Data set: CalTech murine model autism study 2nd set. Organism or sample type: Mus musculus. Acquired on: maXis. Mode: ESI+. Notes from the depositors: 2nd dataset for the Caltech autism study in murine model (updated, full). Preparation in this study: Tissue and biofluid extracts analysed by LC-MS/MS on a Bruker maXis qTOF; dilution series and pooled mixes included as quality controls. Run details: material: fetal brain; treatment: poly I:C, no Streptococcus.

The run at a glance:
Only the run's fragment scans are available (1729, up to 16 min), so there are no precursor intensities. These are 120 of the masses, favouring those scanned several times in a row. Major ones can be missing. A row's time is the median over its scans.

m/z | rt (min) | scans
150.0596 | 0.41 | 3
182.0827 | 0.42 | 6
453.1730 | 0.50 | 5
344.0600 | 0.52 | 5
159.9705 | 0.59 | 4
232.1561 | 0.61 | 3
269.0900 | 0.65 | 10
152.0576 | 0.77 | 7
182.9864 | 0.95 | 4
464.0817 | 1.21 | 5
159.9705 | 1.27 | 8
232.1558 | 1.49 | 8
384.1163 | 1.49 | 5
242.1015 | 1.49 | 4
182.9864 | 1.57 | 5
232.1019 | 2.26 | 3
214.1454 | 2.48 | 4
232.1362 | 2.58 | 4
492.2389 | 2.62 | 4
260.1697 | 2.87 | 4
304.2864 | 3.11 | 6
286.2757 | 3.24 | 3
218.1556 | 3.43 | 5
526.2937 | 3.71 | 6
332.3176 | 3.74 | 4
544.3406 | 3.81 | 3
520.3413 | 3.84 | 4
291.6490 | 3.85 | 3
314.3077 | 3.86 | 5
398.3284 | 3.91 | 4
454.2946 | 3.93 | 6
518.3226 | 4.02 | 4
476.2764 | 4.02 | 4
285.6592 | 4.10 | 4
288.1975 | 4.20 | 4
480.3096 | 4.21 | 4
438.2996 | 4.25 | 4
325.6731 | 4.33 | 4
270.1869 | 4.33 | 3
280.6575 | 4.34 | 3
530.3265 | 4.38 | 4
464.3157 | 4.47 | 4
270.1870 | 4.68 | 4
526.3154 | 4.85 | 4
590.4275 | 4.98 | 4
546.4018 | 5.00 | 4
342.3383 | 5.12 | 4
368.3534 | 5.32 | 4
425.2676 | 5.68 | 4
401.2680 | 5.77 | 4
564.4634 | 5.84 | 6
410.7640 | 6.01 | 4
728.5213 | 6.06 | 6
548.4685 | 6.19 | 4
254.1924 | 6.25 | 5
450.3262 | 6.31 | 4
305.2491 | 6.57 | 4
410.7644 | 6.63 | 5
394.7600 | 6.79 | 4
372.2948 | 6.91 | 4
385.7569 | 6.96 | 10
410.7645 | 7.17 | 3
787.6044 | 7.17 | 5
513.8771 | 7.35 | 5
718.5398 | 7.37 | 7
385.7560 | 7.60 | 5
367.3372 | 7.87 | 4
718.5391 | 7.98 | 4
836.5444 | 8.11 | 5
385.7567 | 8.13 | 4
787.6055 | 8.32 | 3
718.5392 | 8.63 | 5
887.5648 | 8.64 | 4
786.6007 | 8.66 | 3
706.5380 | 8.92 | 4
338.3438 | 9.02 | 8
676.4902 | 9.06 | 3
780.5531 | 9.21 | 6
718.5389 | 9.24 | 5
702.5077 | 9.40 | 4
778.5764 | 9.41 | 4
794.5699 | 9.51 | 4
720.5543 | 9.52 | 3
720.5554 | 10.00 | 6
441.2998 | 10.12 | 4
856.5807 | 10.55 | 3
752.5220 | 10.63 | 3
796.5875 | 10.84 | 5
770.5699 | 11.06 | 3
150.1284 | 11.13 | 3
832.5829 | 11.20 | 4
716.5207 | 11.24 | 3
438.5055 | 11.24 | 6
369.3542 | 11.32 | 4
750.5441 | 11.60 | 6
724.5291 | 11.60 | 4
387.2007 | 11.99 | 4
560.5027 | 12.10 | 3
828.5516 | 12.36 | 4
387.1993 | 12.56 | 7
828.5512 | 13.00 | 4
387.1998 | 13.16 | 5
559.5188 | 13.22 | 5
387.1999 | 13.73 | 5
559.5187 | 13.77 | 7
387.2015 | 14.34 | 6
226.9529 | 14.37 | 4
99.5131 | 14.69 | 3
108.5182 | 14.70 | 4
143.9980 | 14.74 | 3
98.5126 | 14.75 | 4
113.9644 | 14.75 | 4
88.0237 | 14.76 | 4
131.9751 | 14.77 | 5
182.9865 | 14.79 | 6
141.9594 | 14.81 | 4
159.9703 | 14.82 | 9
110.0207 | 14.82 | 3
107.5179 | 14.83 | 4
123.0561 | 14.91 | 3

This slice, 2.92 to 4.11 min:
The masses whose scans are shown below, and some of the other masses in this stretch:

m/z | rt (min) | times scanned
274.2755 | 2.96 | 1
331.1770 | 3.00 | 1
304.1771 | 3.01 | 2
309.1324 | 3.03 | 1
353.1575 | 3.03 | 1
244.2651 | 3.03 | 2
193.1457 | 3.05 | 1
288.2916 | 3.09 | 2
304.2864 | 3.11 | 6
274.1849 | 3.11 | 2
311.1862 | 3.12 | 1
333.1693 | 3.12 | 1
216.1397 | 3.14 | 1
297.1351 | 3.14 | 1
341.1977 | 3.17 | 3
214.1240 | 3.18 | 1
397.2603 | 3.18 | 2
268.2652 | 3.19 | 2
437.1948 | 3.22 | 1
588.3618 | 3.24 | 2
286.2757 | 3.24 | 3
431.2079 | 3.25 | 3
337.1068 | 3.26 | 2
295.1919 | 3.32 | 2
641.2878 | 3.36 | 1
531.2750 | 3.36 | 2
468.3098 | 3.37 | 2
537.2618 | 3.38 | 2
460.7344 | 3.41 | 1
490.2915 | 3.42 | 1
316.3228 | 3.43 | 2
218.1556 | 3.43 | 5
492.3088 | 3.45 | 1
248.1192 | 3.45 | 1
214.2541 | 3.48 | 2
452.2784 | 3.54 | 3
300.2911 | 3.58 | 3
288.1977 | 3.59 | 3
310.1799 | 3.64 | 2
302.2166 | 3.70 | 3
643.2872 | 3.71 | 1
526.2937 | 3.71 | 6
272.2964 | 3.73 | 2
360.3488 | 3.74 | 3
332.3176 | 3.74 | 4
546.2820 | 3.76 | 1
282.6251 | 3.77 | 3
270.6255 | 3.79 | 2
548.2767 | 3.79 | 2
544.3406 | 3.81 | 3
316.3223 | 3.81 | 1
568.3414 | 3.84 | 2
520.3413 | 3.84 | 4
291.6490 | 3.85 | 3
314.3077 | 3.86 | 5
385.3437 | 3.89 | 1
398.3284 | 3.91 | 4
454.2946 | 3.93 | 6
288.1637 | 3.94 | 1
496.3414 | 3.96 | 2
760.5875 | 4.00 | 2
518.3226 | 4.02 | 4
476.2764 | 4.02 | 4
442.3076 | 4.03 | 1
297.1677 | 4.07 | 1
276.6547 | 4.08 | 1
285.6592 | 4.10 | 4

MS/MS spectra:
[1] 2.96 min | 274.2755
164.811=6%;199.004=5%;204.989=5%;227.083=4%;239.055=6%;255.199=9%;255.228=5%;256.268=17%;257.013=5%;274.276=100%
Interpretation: Best ion formula, uncertain: C16H36NO2+. A better scan would help confirm this.

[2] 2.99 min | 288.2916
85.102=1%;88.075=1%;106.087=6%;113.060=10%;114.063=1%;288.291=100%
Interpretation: The ion is C17H38NO2+.

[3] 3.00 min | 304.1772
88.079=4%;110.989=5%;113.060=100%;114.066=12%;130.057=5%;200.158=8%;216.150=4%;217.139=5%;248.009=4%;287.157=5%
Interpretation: [M+NH4]+ of C14H22O6; best candidate, uncertain: C=C(C)C(=O)OCCOCCOCCOC(=O)C(=C)C. A better scan would help confirm this. Confidence 0.68.
Peaks:
m/z 113.060 C6H9O2+
Possible structures for C14H22O6 [M+NH4]+ (probability):
C=C(C)C(=O)OCCOCCOCCOC(=O)C(=C)C: 0.68
other: 0.32

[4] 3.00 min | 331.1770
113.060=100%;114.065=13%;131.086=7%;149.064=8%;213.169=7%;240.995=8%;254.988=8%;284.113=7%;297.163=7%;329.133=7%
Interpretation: Best ion formula, uncertain: C16H27O7+. Another ion of the same compound would help confirm this. Confidence 0.53.
Peaks:
m/z 113.060 C6H9O2+
m/z 131.086 C10H11+

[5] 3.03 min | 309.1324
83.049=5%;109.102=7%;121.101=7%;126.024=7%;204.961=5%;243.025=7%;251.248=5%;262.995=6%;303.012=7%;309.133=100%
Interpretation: Elutes with scan 3, and the two masses fit one molecule, C14H22O6, as [M+NH4]+ there and [M+Na]+ here. The ion is then C14H22NaO6+.

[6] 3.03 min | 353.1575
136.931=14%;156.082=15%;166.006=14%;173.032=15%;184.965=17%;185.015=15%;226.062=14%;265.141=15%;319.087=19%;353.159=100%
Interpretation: Best ion formula, uncertain: C16H26NaO7+. Another ion of the same compound would help confirm this. Much of the strong signal is not assigned to this ion.

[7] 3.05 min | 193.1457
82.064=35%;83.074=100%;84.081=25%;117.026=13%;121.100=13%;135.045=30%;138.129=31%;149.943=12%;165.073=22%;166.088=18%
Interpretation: Low-mass fragments fit 138.129 C9H16N+, 84.081 C5H10N+. Commonly read as 84.081 (lysine or pipecolate immonium), though other structures fit.

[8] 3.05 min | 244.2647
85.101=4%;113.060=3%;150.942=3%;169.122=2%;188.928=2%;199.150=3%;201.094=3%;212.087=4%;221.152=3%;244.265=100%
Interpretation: Best ion formula, uncertain: C15H34NO+. A better scan would help confirm this.

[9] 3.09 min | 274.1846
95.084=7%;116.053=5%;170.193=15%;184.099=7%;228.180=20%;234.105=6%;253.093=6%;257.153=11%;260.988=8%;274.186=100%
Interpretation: Mass differences fit CH2O2 to 228.180.

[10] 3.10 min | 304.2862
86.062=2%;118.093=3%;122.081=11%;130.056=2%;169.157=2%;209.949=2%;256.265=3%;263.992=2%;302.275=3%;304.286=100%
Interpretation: Best ion formula, uncertain: C17H38NO3+. A better scan would help confirm this.

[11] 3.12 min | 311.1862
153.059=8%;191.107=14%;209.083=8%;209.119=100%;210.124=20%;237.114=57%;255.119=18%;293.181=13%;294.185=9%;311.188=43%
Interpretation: Best ion formula, uncertain: C17H27O5+. A better scan would help confirm this. Confidence 0.72.
Peaks:
m/z 191.107 C12H15O2+
m/z 209.083 C11H13O4+
m/z 209.119 C12H17O3+
m/z 237.114 C13H17O4+ (loss of C4H10O)
m/z 311.188 C17H27O5+ (precursor)

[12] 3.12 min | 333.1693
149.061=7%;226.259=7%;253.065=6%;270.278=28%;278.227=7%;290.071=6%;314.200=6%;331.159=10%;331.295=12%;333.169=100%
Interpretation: Best ion formula, uncertain: C19H25O5+. Another ion of the same compound would help confirm this.

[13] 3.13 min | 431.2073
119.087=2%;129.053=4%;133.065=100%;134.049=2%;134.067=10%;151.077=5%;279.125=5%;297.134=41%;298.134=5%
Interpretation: Ion C24H31O7+, likely [M+H]+ of C24H30O7; structure open. Confidence 0.90.
Peaks:
m/z 133.065 C9H9O+
m/z 151.077 C9H11O2+
m/z 279.125 C15H19O5+
m/z 297.134 C15H21O6+

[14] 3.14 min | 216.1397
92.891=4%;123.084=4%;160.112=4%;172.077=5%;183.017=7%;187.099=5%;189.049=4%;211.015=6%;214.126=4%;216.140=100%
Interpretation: Best ion formula, uncertain: C14H18NO+. A better scan would help confirm this.

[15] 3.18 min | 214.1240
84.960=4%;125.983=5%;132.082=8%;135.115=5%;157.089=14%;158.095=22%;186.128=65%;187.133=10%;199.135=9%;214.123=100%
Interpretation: Ion C14H16NO+, likely [M+H]+ of C14H15NO; structure open. Confidence 0.72.
Peaks:
m/z 132.082 C9H10N+ (loss of C5H6O)
m/z 186.128 C13H16N+ (loss of CO)
m/z 214.123 C14H16NO+ (precursor)

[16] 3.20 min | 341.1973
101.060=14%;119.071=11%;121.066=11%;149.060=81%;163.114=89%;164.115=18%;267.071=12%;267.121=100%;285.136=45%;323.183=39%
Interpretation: Mass differences fit C4H8 to 285.136. Low-mass fragments fit 119.071 C5H11O3+.

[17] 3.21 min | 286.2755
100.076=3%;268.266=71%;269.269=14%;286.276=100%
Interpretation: Ion C17H36NO2+, likely [M+H]+ of C17H35NO2; structure open. Confidence 0.91.
Peaks:
m/z 268.266 C17H34NO+ (loss of H2O)
m/z 286.276 C17H36NO2+ (precursor)

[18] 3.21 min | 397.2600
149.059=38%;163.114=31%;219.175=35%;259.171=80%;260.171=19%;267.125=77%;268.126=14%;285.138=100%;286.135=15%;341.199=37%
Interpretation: Tentatively CC(C)(C)c1cc(CCC(=O)OCC(CO)(CO)CO)cc(C(C)(C)C)c1O or a related isomer (C22H36O6, [M+H]+). Confidence 0.52. Likely class: Fatty Acyls.
Peaks:
m/z 163.114 C11H15O+
m/z 219.175 C15H23O+
m/z 267.125 C14H19O5+
m/z 285.138 C14H21O6+
m/z 341.199 C18H29O6+ (loss of C4H8)
Possible structures for C22H36O6 [M+H]+ (probability):
CC(C)(C)c1cc(CCC(=O)OCC(CO)(CO)CO)cc(C(C)(C)C)c1O: 0.43
other: 0.57

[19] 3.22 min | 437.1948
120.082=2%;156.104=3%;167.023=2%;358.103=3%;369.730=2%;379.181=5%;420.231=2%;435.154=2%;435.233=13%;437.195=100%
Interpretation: Low-mass fragments fit 156.104 C8H14NO2+, 120.082 C8H10N+. Commonly read as 120.082 (phenylalanine immonium), though other structures fit.

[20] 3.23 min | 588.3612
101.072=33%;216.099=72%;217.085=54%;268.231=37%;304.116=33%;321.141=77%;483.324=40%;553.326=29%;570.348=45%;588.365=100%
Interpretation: Ion C27H50N5O9+, likely [M+H]+ of C27H49N5O9; structure open. Confidence 0.77.
Peaks:
m/z 101.072 C4H9N2O+
m/z 216.099 C8H14N3O4+
m/z 217.085 C8H13N2O5+
m/z 268.231 C16H30NO2+
m/z 483.324 C24H43N4O6+
m/z 553.326 C27H45N4O8+ (loss of H2O + NH3)
m/z 570.348 C27H48N5O8+ (loss of H2O)
m/z 588.365 C27H50N5O9+ (precursor)
Possible structures for C27H49N5O9 [M+H]+ (probability):
CCCCCCCCCCCCCC(=O)NCC(=O)NC(CO)C(=O)NC(CCC(N)=O)C(=O)NC(CO)C(=O)O (in silico): 0.10
other: 0.90

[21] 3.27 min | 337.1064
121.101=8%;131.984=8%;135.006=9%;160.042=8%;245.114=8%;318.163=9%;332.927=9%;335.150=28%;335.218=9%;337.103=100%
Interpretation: The ion is C18H18NaO5+. Another ion of the same compound would help confirm this.

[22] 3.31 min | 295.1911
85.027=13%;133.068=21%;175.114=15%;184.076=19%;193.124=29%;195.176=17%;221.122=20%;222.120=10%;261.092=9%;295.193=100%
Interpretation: No annotation.

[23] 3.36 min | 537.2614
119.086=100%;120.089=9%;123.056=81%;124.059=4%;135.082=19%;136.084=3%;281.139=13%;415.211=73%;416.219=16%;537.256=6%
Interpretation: Formula candidates: C30H37N2O7+ 0.09.

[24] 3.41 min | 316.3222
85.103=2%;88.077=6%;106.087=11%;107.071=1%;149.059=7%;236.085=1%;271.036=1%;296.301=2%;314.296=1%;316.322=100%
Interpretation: Best ion formula, uncertain: C19H42NO2+. Confidence 0.66.
Peaks:
m/z 85.103 C6H13+
m/z 88.077 C4H10NO+
m/z 106.087 C4H12NO2+
m/z 316.322 C19H42NO2+ (precursor)
Possible structures for C19H38O2 [M+NH4]+ (probability):
FA 19:0, CCCCCCCCCCCCCCCCCCC(=O)O: 0.26
Methyl stearate, CCCCCCCCCCCCCCCCCC(=O)OC: 0.07
other: 0.67

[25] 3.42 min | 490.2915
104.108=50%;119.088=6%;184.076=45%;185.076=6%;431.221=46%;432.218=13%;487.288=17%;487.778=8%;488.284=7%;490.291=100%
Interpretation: Level 3: C22H46NO7P | [M+Na]+ | LPC 14:0 or isomer.
Peaks:
m/z 104.108 C5H14NO+
m/z 431.221 C19H37NaO7P+ (loss of C3H9N)
m/z 432.218 C18H36NNaO7P+ (loss of C4H10)

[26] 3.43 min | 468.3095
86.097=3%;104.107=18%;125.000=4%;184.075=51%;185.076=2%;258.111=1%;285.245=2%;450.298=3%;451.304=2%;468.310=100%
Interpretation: Appears at about the same time as scan 25, and together they fit one molecule, C22H46NO7P, as [M+Na]+ there and [M+H]+ here. LPC 14:0, C22H46NO7P, [M+H]+; lysophosphatidylcholine by its class-specific fragments.
Peaks:
m/z 86.097 C5H12N+
m/z 104.107 C5H14NO+
m/z 125.000 C2H6O4P+
m/z 184.075 C5H15NO4P+
m/z 285.245 C17H33O3+
m/z 450.298 C22H45NO6P+ (loss of H2O)
m/z 468.310 C22H47NO7P+ (precursor)

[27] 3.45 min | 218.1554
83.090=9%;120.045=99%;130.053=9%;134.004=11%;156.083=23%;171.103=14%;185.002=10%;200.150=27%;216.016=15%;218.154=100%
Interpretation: Best ion formula, uncertain: C14H20NO+. Confidence 0.64.
Peaks:
m/z 120.045 C7H6NO+ (loss of C7H14)
m/z 156.083 C11H10N+
m/z 218.154 C14H20NO+ (precursor)

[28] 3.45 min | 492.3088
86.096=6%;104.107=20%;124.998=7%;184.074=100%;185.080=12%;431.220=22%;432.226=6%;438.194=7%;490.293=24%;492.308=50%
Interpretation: Likely the lipid LPC 16:2 (C24H46NO7P, [M+H]+). Confidence 0.77.
Peaks:
m/z 86.096 C5H12N+
m/z 104.107 C5H14NO+
m/z 184.074 C5H15NO4P+
m/z 492.308 C24H47NO7P+ (precursor)

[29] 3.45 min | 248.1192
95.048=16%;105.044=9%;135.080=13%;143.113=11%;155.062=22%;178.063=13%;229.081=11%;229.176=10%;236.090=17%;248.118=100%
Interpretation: Ion C16H14N3+, likely [M+H]+ of C16H13N3; structure open.

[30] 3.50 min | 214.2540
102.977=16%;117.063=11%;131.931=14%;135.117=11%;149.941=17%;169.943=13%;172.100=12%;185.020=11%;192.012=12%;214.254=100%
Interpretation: Best ion formula, uncertain: C14H32N+. A better scan would help confirm this. Much of the strong signal is not assigned to this ion.

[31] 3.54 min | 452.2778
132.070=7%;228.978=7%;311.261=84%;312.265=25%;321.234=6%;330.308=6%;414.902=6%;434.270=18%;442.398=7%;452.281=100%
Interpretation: [M+H]+ of LPE 16:1, C21H42NO7P (rule-based lipid annotation).
Peaks:
m/z 311.261 C19H35O3+
m/z 434.270 C21H41NO6P+ (loss of H2O)
m/z 452.281 C21H43NO7P+ (precursor)

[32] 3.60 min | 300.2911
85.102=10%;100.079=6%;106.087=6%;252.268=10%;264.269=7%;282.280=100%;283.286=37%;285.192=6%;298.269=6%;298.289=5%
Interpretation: The ion is C18H38NO2+. Confidence 1.00.
Peaks:
m/z 85.102 C6H13+
m/z 106.087 C4H12NO2+
m/z 252.268 C17H34N+ (loss of CH4O2)
m/z 264.269 C18H34N+ (loss of 2 H2O)
m/z 282.280 C18H36NO+ (loss of H2O)

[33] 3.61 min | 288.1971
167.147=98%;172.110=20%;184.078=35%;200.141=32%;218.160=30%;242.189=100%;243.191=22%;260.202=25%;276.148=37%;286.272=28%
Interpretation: Best ion formula, uncertain: C18H26NO2+. Much of the strong signal is not assigned to this ion.

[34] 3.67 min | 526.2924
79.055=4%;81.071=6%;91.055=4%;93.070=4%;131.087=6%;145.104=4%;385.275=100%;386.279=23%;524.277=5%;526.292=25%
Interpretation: Level 3: LPE 22:6 | C27H44NO7P | [M+H]+.
Peaks:
m/z 79.055 C6H7+
m/z 81.071 C6H9+
m/z 91.055 C7H7+
m/z 93.070 C7H9+
m/z 131.087 C10H11+
m/z 385.275 C25H37O3+
m/z 526.292 C27H45NO7P+ (precursor)

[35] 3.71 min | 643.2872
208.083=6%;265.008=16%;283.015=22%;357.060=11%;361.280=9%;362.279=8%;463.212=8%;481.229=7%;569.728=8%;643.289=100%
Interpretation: The ion is C29H49NaO12P+. Another ion of the same compound would help confirm this.

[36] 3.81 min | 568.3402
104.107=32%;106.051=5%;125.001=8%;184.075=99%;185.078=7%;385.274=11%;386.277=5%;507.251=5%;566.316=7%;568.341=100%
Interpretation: Level 3: LPC 22:6 | C30H50NO7P | [M+H]+. The chain is known only by its carbons and double bonds.
Peaks:
m/z 104.107 C5H14NO+
m/z 106.051 C3H8NO3+
m/z 125.001 C2H6O4P+
m/z 184.075 C5H15NO4P+
m/z 568.341 C30H51NO7P+ (precursor)

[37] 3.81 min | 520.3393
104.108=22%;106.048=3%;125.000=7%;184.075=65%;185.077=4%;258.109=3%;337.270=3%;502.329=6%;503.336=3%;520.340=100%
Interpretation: LPC 18:2, C26H50NO7P, [M+H]+; lysophosphatidylcholine by its class-specific fragments.
Peaks:
m/z 104.108 C5H14NO+
m/z 125.000 C2H6O4P+
m/z 184.075 C5H15NO4P+
m/z 258.109 C8H21NO6P+
m/z 502.329 C26H49NO6P+ (loss of H2O)
m/z 520.340 C26H51NO7P+ (precursor)

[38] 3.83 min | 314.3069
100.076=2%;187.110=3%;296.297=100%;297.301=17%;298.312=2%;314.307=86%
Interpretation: Ion C19H40NO2+, likely [M+H]+ of C19H39NO2; structure open. Confidence 0.90.
Peaks:
m/z 296.297 C19H38NO+ (loss of H2O)
m/z 314.307 C19H40NO2+ (precursor)

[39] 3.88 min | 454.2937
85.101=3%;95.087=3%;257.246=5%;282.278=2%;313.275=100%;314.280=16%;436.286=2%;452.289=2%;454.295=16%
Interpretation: [M+H]+ of LPE 16:0, C21H44NO7P (rule-based lipid annotation).
Peaks:
m/z 313.275 C19H37O3+
m/z 454.295 C21H45NO7P+ (precursor)

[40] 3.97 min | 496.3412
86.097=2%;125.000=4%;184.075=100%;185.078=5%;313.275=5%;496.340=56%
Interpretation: The ion is C24H51NO7P+. Confidence 0.99. Likely class: Glycerophospholipids.
Peaks:
m/z 125.000 C2H6O4P+
m/z 313.275 C19H37O3+
m/z 496.340 C24H51NO7P+ (precursor)

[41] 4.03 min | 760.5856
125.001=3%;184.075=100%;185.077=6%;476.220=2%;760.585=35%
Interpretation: [M+H]+ of PC 34:1, C42H82NO8P (rule-based lipid annotation). Only the total of carbons and double bonds is known.

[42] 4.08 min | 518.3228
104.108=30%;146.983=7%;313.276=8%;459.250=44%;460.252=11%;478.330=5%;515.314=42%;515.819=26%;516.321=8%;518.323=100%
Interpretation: Likely the lipid LPC 16:0 (C24H50NO7P, [M+Na]+). Confidence 0.89.
Peaks:
m/z 104.108 C5H14NO+
m/z 313.276 C19H37O3+
m/z 459.250 C21H41NaO7P+ (loss of C3H9N)
m/z 518.323 C24H50NNaO7P+ (precursor)

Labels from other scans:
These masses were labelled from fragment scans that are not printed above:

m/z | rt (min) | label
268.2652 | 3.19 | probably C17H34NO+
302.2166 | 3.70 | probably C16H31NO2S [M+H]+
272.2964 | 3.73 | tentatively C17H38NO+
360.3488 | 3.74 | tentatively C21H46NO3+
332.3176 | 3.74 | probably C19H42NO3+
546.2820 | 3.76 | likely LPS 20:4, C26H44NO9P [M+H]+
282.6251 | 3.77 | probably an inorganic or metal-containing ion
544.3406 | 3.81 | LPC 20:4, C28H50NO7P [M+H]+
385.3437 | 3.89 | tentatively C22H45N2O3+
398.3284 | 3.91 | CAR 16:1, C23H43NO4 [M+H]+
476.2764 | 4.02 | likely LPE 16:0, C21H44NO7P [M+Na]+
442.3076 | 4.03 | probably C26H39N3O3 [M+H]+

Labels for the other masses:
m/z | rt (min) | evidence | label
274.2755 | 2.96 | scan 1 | tentatively C16H36NO2+
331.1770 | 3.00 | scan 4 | tentatively C16H27O7+
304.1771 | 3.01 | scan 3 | tentatively C=C(C)C(=O)OCCOCCOCCOC(=O)C(=C)C, C14H22O6 [M+NH4]+, usually a lab contaminant
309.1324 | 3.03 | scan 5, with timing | probably [M+Na]+ of the molecule that gives 304.1771 (tentatively C=C(C)C(=O)OCCOCCOCCOC(=O)C(=C)C), usually a lab contaminant
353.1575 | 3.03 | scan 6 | tentatively C16H26NaO7+ (the spectrum may be mixed)
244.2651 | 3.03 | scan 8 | tentatively C15H34NO+
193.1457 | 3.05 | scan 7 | unknown
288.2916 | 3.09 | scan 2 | probably C17H38NO2+
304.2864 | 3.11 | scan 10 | tentatively C17H38NO3+
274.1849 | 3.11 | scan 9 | unknown
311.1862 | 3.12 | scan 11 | tentatively C17H27O5+
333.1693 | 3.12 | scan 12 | tentatively C19H25O5+
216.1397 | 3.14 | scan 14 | tentatively C14H18NO+
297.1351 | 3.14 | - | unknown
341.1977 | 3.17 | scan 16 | unknown
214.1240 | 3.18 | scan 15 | probably C14H15NO [M+H]+
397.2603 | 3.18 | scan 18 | tentatively CC(C)(C)c1cc(CCC(=O)OCC(CO)(CO)CO)cc(C(C)(C)C)c1O or an isomer, C22H36O6 [M+H]+, usually a lab contaminant
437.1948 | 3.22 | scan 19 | unknown
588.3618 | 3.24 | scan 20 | probably C27H49N5O9 [M+H]+
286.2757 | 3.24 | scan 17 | probably C17H35NO2 [M+H]+
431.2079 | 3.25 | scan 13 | probably C24H30O7 [M+H]+
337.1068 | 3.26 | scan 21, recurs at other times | probably C18H18NaO5+ (perhaps background, or a peak's tail)
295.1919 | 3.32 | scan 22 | unknown
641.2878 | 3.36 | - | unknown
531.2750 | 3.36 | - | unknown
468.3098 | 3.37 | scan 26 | LPC 14:0, C22H46NO7P [M+H]+
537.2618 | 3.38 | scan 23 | unknown
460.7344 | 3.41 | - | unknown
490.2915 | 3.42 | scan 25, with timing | probably [M+Na]+ of the molecule that gives 468.3098 (LPC 14:0)
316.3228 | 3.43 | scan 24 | tentatively C19H42NO2+
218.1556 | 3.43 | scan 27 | tentatively C14H20NO+
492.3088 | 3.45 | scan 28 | likely LPC 16:2, C24H46NO7P [M+H]+
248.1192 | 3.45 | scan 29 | probably C16H13N3 [M+H]+
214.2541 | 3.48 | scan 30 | tentatively C14H32N+ (the spectrum may be mixed)
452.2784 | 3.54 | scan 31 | LPE 16:1, C21H42NO7P [M+H]+
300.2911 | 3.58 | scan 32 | C18H38NO2+
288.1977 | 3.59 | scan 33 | tentatively C18H26NO2+ (the spectrum may be mixed)
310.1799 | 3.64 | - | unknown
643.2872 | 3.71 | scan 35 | probably C29H49NaO12P+
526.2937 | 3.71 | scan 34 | LPE 22:6, C27H44NO7P [M+H]+
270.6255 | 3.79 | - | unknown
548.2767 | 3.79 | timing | probably [M+Na]+ of the molecule that gives 526.2937 (LPE 22:6)
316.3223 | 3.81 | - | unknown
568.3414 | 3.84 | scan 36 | LPC 22:6, C30H50NO7P [M+H]+
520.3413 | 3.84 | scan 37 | LPC 18:2, C26H50NO7P [M+H]+
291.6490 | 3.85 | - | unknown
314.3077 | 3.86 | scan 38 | probably C19H39NO2 [M+H]+
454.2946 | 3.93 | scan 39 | LPE 16:0, C21H44NO7P [M+H]+
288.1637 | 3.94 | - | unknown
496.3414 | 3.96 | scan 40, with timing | probably [M+H]+ of the molecule that gives 518.3226 (likely LPC 16:0)
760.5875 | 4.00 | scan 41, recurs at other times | PC 34:1, C42H82NO8P [M+H]+ (perhaps background, or a peak's tail)
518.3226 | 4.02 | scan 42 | likely LPC 16:0, C24H50NO7P [M+Na]+
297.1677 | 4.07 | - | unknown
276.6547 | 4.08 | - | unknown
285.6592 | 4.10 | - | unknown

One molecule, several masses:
- At 3.01 min, 2 masses probably come from one molecule, tentatively C=C(C)C(=O)OCCOCCOCCOC(=O)C(=C)C (C14H22O6), usually a lab contaminant: 304.1771 [M+NH4]+ and 309.1324 [M+Na]+.
- At 3.37 min, 2 masses probably come from one molecule, LPC 14:0 (C22H46NO7P): 468.3098 [M+H]+ and 490.2915 [M+Na]+.
- At 3.71 min, 2 masses probably come from one molecule, LPE 22:6 (C27H44NO7P): 526.2937 [M+H]+ and 548.2767 [M+Na]+.
- At 4.02 min, 2 masses probably come from one molecule, likely LPC 16:0 (C24H50NO7P): 518.3226 [M+Na]+ and 496.3414 [M+H]+.